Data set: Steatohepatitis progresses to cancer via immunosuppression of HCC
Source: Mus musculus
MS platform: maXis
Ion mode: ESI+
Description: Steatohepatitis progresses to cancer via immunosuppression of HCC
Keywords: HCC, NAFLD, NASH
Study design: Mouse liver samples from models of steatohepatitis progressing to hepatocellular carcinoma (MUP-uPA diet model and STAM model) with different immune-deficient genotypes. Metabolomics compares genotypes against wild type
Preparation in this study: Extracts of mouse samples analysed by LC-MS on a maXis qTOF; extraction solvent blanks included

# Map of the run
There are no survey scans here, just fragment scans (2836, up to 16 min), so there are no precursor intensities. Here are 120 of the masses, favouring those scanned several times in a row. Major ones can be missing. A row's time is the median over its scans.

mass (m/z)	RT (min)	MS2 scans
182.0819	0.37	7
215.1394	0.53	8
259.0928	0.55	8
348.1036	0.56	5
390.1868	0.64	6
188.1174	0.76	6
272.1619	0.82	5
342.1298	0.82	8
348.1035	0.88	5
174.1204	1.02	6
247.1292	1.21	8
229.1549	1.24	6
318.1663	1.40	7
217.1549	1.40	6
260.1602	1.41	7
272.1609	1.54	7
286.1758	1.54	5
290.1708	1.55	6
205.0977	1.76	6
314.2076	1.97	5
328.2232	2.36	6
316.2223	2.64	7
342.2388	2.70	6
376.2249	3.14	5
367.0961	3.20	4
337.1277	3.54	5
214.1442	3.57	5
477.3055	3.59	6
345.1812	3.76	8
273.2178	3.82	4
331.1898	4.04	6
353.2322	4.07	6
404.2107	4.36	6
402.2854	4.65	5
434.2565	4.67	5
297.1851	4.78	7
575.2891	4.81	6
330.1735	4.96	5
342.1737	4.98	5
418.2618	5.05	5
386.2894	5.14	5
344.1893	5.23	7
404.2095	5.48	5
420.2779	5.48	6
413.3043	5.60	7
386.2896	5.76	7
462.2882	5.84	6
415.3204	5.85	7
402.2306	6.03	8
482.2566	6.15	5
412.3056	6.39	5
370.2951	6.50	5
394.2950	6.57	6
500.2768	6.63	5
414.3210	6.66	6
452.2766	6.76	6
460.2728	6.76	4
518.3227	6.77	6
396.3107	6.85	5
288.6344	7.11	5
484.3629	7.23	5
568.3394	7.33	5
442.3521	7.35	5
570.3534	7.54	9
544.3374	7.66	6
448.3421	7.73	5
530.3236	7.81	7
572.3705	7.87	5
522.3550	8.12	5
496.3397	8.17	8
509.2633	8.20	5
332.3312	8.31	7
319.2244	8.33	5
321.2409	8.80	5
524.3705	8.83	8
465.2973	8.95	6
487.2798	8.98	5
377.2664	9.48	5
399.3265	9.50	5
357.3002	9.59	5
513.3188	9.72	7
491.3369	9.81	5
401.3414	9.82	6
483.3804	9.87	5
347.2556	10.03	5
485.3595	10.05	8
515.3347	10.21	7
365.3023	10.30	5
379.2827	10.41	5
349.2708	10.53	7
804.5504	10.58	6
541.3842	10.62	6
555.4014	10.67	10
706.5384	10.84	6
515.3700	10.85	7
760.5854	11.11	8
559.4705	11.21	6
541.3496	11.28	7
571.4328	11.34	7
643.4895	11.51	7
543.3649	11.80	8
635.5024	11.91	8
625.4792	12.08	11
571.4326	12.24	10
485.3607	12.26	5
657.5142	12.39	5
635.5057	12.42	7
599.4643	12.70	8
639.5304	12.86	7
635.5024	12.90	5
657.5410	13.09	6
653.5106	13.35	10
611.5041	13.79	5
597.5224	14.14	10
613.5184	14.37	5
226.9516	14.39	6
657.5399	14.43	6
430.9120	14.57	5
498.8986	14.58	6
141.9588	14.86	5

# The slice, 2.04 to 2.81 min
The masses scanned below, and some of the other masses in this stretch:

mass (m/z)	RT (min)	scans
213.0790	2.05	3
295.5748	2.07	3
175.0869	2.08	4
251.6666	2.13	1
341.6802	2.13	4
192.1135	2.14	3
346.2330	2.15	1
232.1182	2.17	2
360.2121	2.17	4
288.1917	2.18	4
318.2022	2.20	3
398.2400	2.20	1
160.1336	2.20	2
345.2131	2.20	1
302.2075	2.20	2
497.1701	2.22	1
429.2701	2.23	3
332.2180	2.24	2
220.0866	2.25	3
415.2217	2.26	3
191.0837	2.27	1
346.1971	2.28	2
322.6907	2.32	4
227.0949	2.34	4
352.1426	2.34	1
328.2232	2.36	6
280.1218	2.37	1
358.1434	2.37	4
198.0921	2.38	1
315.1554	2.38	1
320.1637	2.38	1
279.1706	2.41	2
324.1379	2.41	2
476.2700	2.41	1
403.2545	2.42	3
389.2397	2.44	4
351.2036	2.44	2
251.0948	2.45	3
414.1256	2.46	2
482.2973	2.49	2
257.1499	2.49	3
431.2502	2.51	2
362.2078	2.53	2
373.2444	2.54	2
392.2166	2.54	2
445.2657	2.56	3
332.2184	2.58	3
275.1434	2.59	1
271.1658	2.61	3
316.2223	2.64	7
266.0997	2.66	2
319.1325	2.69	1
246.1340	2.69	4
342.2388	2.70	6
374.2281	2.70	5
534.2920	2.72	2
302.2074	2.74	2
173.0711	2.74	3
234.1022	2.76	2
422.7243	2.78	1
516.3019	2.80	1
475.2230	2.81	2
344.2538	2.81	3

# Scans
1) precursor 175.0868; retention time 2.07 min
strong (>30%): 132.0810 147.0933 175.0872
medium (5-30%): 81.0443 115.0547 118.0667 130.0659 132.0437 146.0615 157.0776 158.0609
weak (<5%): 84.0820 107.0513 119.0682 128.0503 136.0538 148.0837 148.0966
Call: Ion C10H11N2O+, likely [M+H]+ of C10H10N2O; structure open. A better scan would help confirm this.
Assigned peaks: 81.0443 C4H5N2+ loss of C6H6O; 115.0547 C9H7+ loss of CH4N2O; 128.0503 C9H6N+ loss of CH5NO; 130.0659 C9H8N+ loss of CH3NO; 132.0437 C8H6NO+ loss of C2H5N; 132.0810 C9H10N+ loss of HNCO; 158.0609 C10H8NO+ loss of NH3; 175.0872 C10H11N2O+ precursor
Chance of each structure for C10H10N2O [M+H]+: 1,3-dihydro-5-methyl-2h-1,4-benzodiazepen-2-one, CC1=NCC(O)=Nc2ccccc21, p=0.08; edaravone, Cc1cc(=O)n(-c2ccccc2)[nH]1, p=0.03; 5-ethenyl-3,4-dihydro-2H-2,7-naphthyridin-1-one, C=Cc1cncc2c1CCNC2=O, p=0.03; other, p=0.86

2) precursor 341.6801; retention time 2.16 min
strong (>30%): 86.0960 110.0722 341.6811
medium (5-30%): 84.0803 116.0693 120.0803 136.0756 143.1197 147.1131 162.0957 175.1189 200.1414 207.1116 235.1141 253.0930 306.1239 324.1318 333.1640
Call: Fragments with one fitting formula: 120.0803 C8H10N+, 86.0960 C5H12N+, 84.0803 C5H10N+. Commonly read as 86.0960 (leucine or isoleucine immonium), though other structures fit. No formula scored well. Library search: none.

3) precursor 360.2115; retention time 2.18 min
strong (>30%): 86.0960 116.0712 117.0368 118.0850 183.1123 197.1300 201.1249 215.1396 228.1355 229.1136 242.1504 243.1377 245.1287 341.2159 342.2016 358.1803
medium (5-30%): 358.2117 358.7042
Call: Precursor loses H2O to 342.2016. Fragments with one fitting formula: 116.0712 C5H10NO2+, 86.0960 C5H12N+. Commonly read as 86.0960 (leucine or isoleucine immonium), though other structures fit. Formula candidates: C16H30N3O6+, score 0.08. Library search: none.

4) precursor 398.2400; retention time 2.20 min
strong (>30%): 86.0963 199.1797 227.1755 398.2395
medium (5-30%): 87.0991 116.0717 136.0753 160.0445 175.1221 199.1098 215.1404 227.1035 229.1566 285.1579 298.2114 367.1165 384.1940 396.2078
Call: Fragments with one fitting formula: 86.0963 C5H12N+. Commonly read as 86.0963 (leucine or isoleucine immonium), though other structures fit. No formula scored well. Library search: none.

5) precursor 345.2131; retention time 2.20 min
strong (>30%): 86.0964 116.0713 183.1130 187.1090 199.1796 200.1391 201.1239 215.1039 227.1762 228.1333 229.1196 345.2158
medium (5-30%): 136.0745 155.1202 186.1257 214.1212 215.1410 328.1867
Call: Precursor loses NH3 to 328.1867. Formula candidates: C15H29N4O5+, score 0.80. The first would be C15H28N4O5 as [M+H]+. Under C15H29N4O5+: peaks explained: 328.1867 C15H26N3O5+, 228.1333 C10H18N3O3+, 227.1762 C12H23N2O2+, 201.1239 C9H17N2O3+, 200.1391 C9H18N3O2+, 199.1796 C11H23N2O+, 183.1130 C9H15N2O2+, 116.0713 C5H10NO2+, 86.0964 C5H12N+. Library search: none.

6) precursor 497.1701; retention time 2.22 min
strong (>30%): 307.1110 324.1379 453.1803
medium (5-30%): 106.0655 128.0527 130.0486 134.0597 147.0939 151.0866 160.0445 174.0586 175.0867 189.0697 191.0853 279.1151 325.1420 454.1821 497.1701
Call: Ion C21H29N4O8S+, likely [M+H]+ of C21H28N4O8S; structure open.
Assigned peaks: 106.0655 C7H8N+; 128.0527 C6H10NS+; 134.0597 C8H8NO+; 151.0866 C8H11N2O+; 174.0586 C7H12NO2S+; 175.0867 C10H11N2O+; 279.1151 C14H19N2O2S+; 307.1110 C15H19N2O3S+; 324.1379 C15H22N3O3S+; 453.1803 C20H29N4O6S+ loss of CO2; 497.1701 C21H29N4O8S+ precursor
Chance of each structure for C21H28N4O8S [M+H]+: CC1(C)SC(C(NC(=O)C(NC(=O)CCC(N)C(=O)O)c2ccccc2)C(=O)O)NC1C(=O)O (in silico), p=0.15; other, p=0.85

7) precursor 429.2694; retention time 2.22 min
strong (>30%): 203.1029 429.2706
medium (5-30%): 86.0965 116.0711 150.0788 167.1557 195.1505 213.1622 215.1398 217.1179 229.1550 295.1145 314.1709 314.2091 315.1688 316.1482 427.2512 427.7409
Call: Ion formula probably C20H37N4O6+. A better scan would help confirm this.
Assigned peaks: 86.0965 C5H12N+; 116.0711 C5H10NO2+; 150.0788 C8H10N2O+•; 203.1029 C8H15N2O4+; 215.1398 C10H19N2O3+; 217.1179 C9H17N2O4+; 229.1550 C11H21N2O3+; 314.1709 C14H24N3O5+; 315.1688 C18H23N2O3+; 429.2706 C20H37N4O6+ precursor

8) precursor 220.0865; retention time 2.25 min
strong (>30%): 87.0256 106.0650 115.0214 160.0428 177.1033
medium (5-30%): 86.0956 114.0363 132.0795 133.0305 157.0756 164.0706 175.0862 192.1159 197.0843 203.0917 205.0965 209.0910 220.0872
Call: No formula scored well. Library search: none.

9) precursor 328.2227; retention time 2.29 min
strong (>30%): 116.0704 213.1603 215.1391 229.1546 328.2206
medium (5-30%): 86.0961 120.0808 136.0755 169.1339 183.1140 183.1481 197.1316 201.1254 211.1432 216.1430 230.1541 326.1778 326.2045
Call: Fragments with one fitting formula: 169.1339 C9H17N2O+, 120.0808 C8H10N+, 116.0704 C5H10NO2+, 86.0961 C5H12N+. Commonly read as 120.0808 (phenylalanine immonium), 86.0961 (leucine or isoleucine immonium), though other structures fit. Formula candidates: C16H30N3O4+, score 0.41. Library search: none.

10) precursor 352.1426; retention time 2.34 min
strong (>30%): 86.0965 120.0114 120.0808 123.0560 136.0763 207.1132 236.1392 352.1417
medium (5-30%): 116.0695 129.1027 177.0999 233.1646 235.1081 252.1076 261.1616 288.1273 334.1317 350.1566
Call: Ion formula probably C14H26NO7S+. A better scan would help confirm this.

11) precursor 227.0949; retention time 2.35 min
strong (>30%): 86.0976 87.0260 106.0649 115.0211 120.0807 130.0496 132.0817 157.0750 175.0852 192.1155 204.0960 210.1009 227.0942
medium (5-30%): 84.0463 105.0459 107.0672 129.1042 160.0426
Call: Fragments with one fitting formula: 120.0807 C8H10N+, 106.0649 C7H8N+. Commonly read as 120.0807 (phenylalanine immonium), though other structures fit. No formula scored well. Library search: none.

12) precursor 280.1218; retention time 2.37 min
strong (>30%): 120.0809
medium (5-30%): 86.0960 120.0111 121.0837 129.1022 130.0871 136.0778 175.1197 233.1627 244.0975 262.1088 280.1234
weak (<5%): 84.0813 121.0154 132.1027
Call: Ion C11H22NO5S+, likely [M+H]+ of C11H21NO5S; structure open. A better scan would help confirm this.
Assigned peaks: 84.0813 C5H10N+; 86.0960 C5H12N+; 120.0111 C3H6NO2S+; 120.0809 C8H10N+; 130.0871 C6H12NO2+; 132.1027 C6H14NO2+; 280.1234 C11H22NO5S+ precursor
Chance of each structure for C11H21NO5S [M+H]+: CCCCCC(O)C(SCC(N)C(=O)O)C(=O)O (in silico), p=0.12; other, p=0.88

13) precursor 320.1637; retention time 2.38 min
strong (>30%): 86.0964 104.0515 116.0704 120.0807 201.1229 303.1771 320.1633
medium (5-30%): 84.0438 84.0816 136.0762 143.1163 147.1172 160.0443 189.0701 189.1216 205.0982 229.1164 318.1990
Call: Ion formula probably C13H26N3O4S+.
Assigned peaks: 84.0438 C4H6NO+; 84.0816 C5H10N+; 86.0964 C5H12N+; 116.0704 C5H10NO2+; 120.0807 C8H10N+; 136.0762 C8H10NO+; 147.1172 C11H15+; 189.0701 C7H13N2O2S+; 201.1229 C9H17N2O3+; 205.0982 C11H13N2O2+; 320.1633 C13H26N3O4S+ precursor
Chance of each structure for C13H25N3O4S [M+H]+: Met-Gly-Ile, CCC(C)C(NC(=O)CNC(=O)C(N)CCSC)C(=O)O, p=0.07; Met-Gly-Leu, CSCCC(N)C(=O)NCC(=O)NC(CC(C)C)C(=O)O, p=0.05; Met-Leu-Gly, CSCCC(N)C(=O)NC(CC(C)C)C(=O)NCC(=O)O, p=0.04; Gly-Met-Leu, CSCCC(NC(=O)CN)C(=O)NC(CC(C)C)C(=O)O, p=0.03; other, p=0.81

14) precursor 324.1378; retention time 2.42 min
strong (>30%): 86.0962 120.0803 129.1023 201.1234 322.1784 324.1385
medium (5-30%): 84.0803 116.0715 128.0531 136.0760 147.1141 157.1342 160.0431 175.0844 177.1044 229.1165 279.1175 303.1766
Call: Ion formula probably C15H22N3O3S+. A better scan would help confirm this.
Assigned peaks: 84.0803 C5H10N+; 86.0962 C5H12N+; 116.0715 C5H10NO2+; 120.0803 C8H10N+; 128.0531 C6H10NS+; 129.1023 C6H13N2O+; 136.0760 C8H10NO+; 157.1342 C8H17N2O+; 160.0431 C6H10NO2S+; 201.1234 C9H17N2O3+; 279.1175 C14H19N2O2S+ loss of CH3NO; 324.1385 C15H22N3O3S+ precursor
Chance of each structure for C15H21N3O3S [M+H]+: CC1(C)SC(CNC(=O)C(N)c2ccccc2)NC1C(=O)O, p=0.23; CC1(C)SC(C(N)C(=O)NCc2ccccc2)NC1C(=O)O, p=0.05; other, p=0.72

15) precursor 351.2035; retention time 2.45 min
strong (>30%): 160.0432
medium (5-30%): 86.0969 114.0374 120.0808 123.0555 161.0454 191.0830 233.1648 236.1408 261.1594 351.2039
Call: Ion formula probably C17H27N4O4+. A better scan would help confirm this. Some main peaks are unassigned, so the spectrum may be mixed.

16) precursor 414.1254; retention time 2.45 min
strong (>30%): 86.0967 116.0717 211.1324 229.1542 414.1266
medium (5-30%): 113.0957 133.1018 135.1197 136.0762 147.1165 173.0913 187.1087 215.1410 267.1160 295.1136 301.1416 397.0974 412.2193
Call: Fragments with one fitting formula: 173.0913 C7H13N2O3+, 147.1165 C11H15+, 136.0762 C8H10NO+, 133.1018 C10H13+, 86.0967 C5H12N+. Commonly read as 136.0762 (tyrosine immonium), 86.0967 (leucine or isoleucine immonium), though other structures fit. No formula scored well. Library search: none.

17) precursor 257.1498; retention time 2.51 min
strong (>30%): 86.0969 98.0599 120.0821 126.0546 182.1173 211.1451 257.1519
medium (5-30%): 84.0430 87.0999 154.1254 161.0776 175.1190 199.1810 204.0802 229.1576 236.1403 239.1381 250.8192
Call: Precursor loses CH2O2 to 211.1451, C2H5NO2 to 182.1173. Formula candidates: C12H21N2O4+, score 0.92. The first would be C12H20N2O4 as [M+H]+. Under C12H21N2O4+: peaks explained: 239.1381 C12H19N2O3+, 211.1451 C11H19N2O2+, 182.1173 C10H16NO2+, 126.0546 C6H8NO2+, 98.0599 C5H8NO+, 86.0969 C5H12N+. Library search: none.

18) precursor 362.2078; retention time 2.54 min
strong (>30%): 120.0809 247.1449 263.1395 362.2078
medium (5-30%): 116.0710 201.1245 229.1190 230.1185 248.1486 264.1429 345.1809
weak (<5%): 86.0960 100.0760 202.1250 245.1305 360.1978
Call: [M+H]+ of C19H27N3O4; a weak lead is Val-Phe-Pro, CC(C)C(N)C(=O)NC(Cc1ccccc1)C(=O)N1CCCC1C(=O)O or something close to it.
Assigned peaks: 86.0960 C5H12N+; 100.0760 C5H10NO+; 116.0710 C5H10NO2+; 120.0809 C8H10N+; 229.1190 C10H17N2O4+; 230.1185 C14H16NO2+; 247.1449 C14H19N2O2+; 263.1395 C14H19N2O3+ loss of C5H9NO; 345.1809 C19H25N2O4+ loss of NH3; 362.2078 C19H28N3O4+ precursor

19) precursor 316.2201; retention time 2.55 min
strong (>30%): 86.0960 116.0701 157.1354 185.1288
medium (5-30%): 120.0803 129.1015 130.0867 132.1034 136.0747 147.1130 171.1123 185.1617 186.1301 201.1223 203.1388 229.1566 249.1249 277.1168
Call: Fragments with one fitting formula: 147.1130 C6H15N2O2+, 116.0701 C5H10NO2+, 86.0960 C5H12N+. Commonly read as 86.0960 (leucine or isoleucine immonium), though other structures fit. No formula scored well. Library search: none.

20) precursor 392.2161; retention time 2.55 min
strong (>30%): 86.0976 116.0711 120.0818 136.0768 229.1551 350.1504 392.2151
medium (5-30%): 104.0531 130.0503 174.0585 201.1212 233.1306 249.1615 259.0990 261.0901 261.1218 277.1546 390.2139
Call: Fragments with one fitting formula: 130.0503 C5H8NO3+, 116.0711 C5H10NO2+. No formula scored well. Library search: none.

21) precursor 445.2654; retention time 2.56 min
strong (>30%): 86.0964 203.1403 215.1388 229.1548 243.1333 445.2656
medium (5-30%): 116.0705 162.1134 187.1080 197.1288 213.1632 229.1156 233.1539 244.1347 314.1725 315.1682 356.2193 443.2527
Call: Ion C20H37N4O7+, likely [M+H]+ of C20H36N4O7; structure open.
Assigned peaks: 86.0964 C5H12N+; 116.0705 C5H10NO2+; 162.1134 C7H16NO3+; 187.1080 C8H15N2O3+; 197.1288 C10H17N2O2+; 213.1632 C16H21+; 215.1388 C10H19N2O3+; 229.1548 C11H21N2O3+; 233.1539 C15H21O2+; 243.1333 C11H19N2O4+; 315.1682 C15H25NO6+•; 445.2656 C20H37N4O7+ precursor

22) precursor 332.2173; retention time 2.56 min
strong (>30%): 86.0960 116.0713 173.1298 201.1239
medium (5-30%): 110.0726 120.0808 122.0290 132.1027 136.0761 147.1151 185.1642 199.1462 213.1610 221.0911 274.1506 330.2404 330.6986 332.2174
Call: Ion C15H30N3O5+, likely [M+H]+ of C15H29N3O5; structure open. A better scan would help confirm this.
Assigned peaks: 86.0960 C5H12N+; 116.0713 C5H10NO2+; 120.0808 C8H10N+; 132.1027 C6H14NO2+; 136.0761 C8H10NO+; 185.1642 C10H21N2O+; 201.1239 C9H17N2O3+; 332.2174 C15H30N3O5+ precursor

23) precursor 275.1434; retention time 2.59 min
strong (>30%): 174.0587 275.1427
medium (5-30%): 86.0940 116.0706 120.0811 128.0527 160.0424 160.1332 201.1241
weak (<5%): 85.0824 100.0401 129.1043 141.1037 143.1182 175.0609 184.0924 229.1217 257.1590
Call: Fragments with one fitting formula: 160.1332 C8H18NO2+, 143.1182 C7H15N2O+, 116.0706 C5H10NO2+, 100.0401 C4H6NO2+. Formula candidates: C12H23N2O3S+, score 0.44. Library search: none.

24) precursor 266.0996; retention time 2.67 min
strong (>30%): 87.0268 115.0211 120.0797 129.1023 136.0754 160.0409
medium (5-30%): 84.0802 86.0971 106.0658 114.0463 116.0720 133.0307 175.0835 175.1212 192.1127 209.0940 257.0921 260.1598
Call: Ion formula probably C11H17NNaO5+. Another ion of the same compound would help confirm this.

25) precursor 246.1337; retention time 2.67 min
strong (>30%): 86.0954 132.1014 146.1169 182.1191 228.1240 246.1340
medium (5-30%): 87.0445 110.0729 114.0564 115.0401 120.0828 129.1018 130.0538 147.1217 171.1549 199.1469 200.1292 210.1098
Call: Ion C11H20NO5+, likely [M+H]+ of C11H19NO5; structure open. A better scan would help confirm this.
Assigned peaks: 86.0954 C5H12N+; 87.0445 C4H7O2+; 132.1014 C6H14NO2+; 146.1169 C7H16NO2+; 200.1292 C10H18NO3+ loss of CH2O2; 228.1240 C11H18NO4+ loss of H2O; 246.1340 C11H20NO5+ precursor

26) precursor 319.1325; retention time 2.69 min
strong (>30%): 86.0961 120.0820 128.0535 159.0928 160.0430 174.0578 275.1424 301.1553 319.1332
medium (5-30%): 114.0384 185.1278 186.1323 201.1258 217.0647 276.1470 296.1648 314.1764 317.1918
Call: Ion C13H23N2O5S+, likely [M+H]+ of C13H22N2O5S; structure open. Class: Carboxylic acids and derivatives. A better scan would help confirm this.
Assigned peaks: 86.0961 C5H12N+; 128.0535 C6H10NS+; 160.0430 C6H10NO2S+; 174.0578 C7H12NO2S+; 185.1278 C9H17N2O2+; 217.0647 C8H13N2O3S+; 275.1424 C12H23N2O3S+ loss of CO2; 319.1332 C13H23N2O5S+ precursor

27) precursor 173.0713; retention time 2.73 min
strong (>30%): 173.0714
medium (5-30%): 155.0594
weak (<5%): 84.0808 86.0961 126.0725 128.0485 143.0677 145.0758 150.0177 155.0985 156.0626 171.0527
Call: Ion C10H9N2O+, likely [M+H]+ of C10H8N2O; structure open. A better scan would help confirm this.
Assigned peaks: 128.0485 C9H6N+ loss of CH3NO; 145.0758 C9H9N2+ loss of CO; 155.0594 C10H7N2+ loss of H2O; 173.0714 C10H9N2O+ precursor

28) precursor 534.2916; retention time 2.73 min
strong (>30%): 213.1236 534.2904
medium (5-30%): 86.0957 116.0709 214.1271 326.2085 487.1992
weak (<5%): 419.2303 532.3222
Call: Ion C26H40N5O7+, likely [M+H]+ of C26H39N5O7; structure open.
Assigned peaks: 86.0957 C5H12N+; 116.0709 C5H10NO2+; 213.1236 C10H17N2O3+; 534.2904 C26H40N5O7+ precursor

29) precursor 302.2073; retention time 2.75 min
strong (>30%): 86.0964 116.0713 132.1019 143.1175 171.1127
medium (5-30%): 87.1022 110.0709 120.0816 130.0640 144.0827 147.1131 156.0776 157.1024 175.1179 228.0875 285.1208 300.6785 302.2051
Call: Ion formula probably C14H28N3O4+.
Assigned peaks: 86.0964 C5H12N+; 110.0709 C5H8N3+; 116.0713 C5H10NO2+; 120.0816 C8H10N+; 132.1019 C6H14NO2+; 143.1175 C7H15N2O+; 147.1131 C6H15N2O2+; 156.0776 C6H10N3O2+; 171.1127 C8H15N2O2+; 302.2051 C14H28N3O4+ precursor
Chance of each structure for C14H27N3O4 [M+H]+: Gly-Ile-Leu, CCC(C)C(NC(=O)CN)C(=O)NC(CC(C)C)C(=O)O, p=0.10; Gly-Ile-Ile, CCC(C)C(NC(=O)C(NC(=O)CN)C(C)CC)C(=O)O, p=0.08; Gly-Leu-Ile, CCC(C)C(NC(=O)C(CC(C)C)NC(=O)CN)C(=O)O, p=0.07; Gly-Leu-Leu, CC(C)CC(NC(=O)C(CC(C)C)NC(=O)CN)C(=O)O, p=0.07; CC(C)CC(N)C(=O)NCC(=O)NC(CC(C)C)C(=O)O, p=0.05; other, p=0.63

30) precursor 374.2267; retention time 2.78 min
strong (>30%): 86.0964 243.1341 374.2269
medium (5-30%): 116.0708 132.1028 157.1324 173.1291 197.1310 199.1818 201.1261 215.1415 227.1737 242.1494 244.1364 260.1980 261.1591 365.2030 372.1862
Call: Ion formula C17H32N3O6+; adduct and structure open. A better scan would help confirm this.
Assigned peaks: 86.0964 C5H12N+; 116.0708 C5H10NO2+; 132.1028 C6H14NO2+; 173.1291 C8H17N2O2+; 201.1261 C12H15N3+•; 242.1494 C11H20N3O3+; 243.1341 C11H19N2O4+; 261.1591 C15H21N2O2+; 374.2269 C17H32N3O6+ precursor
Chance of each structure for C17H31N3O6 [M+H]+: Glu-Ile-Leu, CCC(C)C(NC(=O)C(N)CCC(=O)O)C(=O)NC(CC(C)C)C(=O)O, p=0.12; Ile-Glu-Ile, CCC(C)C(N)C(=O)NC(CCC(=O)O)C(=O)NC(C(=O)O)C(C)CC, p=0.07; Leu-Glu-Ile, CCC(C)C(NC(=O)C(CCC(=O)O)NC(=O)C(N)CC(C)C)C(=O)O, p=0.05; Leu-Glu-Leu, CC(C)CC(N)C(=O)NC(CCC(=O)O)C(=O)NC(CC(C)C)C(=O)O, p=0.04; other, p=0.72

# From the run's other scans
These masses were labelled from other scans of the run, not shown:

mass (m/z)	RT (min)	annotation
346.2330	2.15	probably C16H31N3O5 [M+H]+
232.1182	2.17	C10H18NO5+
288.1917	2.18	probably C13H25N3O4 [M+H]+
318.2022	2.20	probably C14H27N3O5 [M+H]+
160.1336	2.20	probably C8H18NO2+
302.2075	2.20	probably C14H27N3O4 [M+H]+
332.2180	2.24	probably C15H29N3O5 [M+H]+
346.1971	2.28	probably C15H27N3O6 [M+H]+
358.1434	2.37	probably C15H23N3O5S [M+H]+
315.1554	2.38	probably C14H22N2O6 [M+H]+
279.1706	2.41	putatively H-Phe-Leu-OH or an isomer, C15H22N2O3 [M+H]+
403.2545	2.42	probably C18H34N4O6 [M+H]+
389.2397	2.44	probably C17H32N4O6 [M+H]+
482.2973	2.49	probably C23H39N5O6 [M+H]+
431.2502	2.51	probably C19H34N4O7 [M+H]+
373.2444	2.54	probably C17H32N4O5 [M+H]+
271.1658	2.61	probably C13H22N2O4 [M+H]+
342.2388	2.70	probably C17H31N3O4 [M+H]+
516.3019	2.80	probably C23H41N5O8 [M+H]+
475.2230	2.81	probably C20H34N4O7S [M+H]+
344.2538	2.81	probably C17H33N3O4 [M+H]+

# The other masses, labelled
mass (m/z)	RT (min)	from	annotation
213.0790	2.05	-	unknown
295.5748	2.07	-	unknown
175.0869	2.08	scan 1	probably C10H10N2O [M+H]+
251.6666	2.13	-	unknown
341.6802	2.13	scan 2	unknown
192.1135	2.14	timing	probably [M+NH4]+ of the molecule that gives 175.0869 (C10H10N2O)
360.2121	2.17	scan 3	unknown
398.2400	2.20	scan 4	unknown
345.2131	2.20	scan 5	unknown
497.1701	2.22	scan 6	probably C21H28N4O8S [M+H]+
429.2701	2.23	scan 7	tentatively C20H37N4O6+
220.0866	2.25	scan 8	unknown
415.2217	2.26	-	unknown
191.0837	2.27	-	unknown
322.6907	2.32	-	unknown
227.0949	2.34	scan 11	unknown
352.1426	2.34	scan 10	tentatively C14H26NO7S+
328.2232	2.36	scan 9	unknown
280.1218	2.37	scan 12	probably C11H21NO5S [M+H]+
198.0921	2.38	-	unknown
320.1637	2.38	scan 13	tentatively C13H26N3O4S+
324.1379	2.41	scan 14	tentatively C15H22N3O3S+
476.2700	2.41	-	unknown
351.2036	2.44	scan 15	tentatively C17H27N4O4+ (the spectrum may be mixed)
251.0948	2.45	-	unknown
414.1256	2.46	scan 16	unknown
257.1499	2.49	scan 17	unknown
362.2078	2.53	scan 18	tentatively Val-Phe-Pro or an isomer, C19H27N3O4 [M+H]+
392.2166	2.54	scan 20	unknown
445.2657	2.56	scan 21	probably C20H36N4O7 [M+H]+
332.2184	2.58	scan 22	probably C15H29N3O5 [M+H]+
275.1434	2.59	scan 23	unknown
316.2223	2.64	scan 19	unknown
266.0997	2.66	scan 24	tentatively C11H17NNaO5+
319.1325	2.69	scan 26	probably C13H22N2O5S [M+H]+
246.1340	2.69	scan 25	probably C11H19NO5 [M+H]+
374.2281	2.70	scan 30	probably C17H32N3O6+
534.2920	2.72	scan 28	probably C26H39N5O7 [M+H]+
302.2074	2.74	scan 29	tentatively C14H28N3O4+
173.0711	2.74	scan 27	probably C10H8N2O [M+H]+
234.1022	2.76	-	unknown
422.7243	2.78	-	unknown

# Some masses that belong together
- At 2.08 min, 2 masses probably come from one molecule, C10H10N2O: 175.0869 [M+H]+ and 192.1135 [M+NH4]+.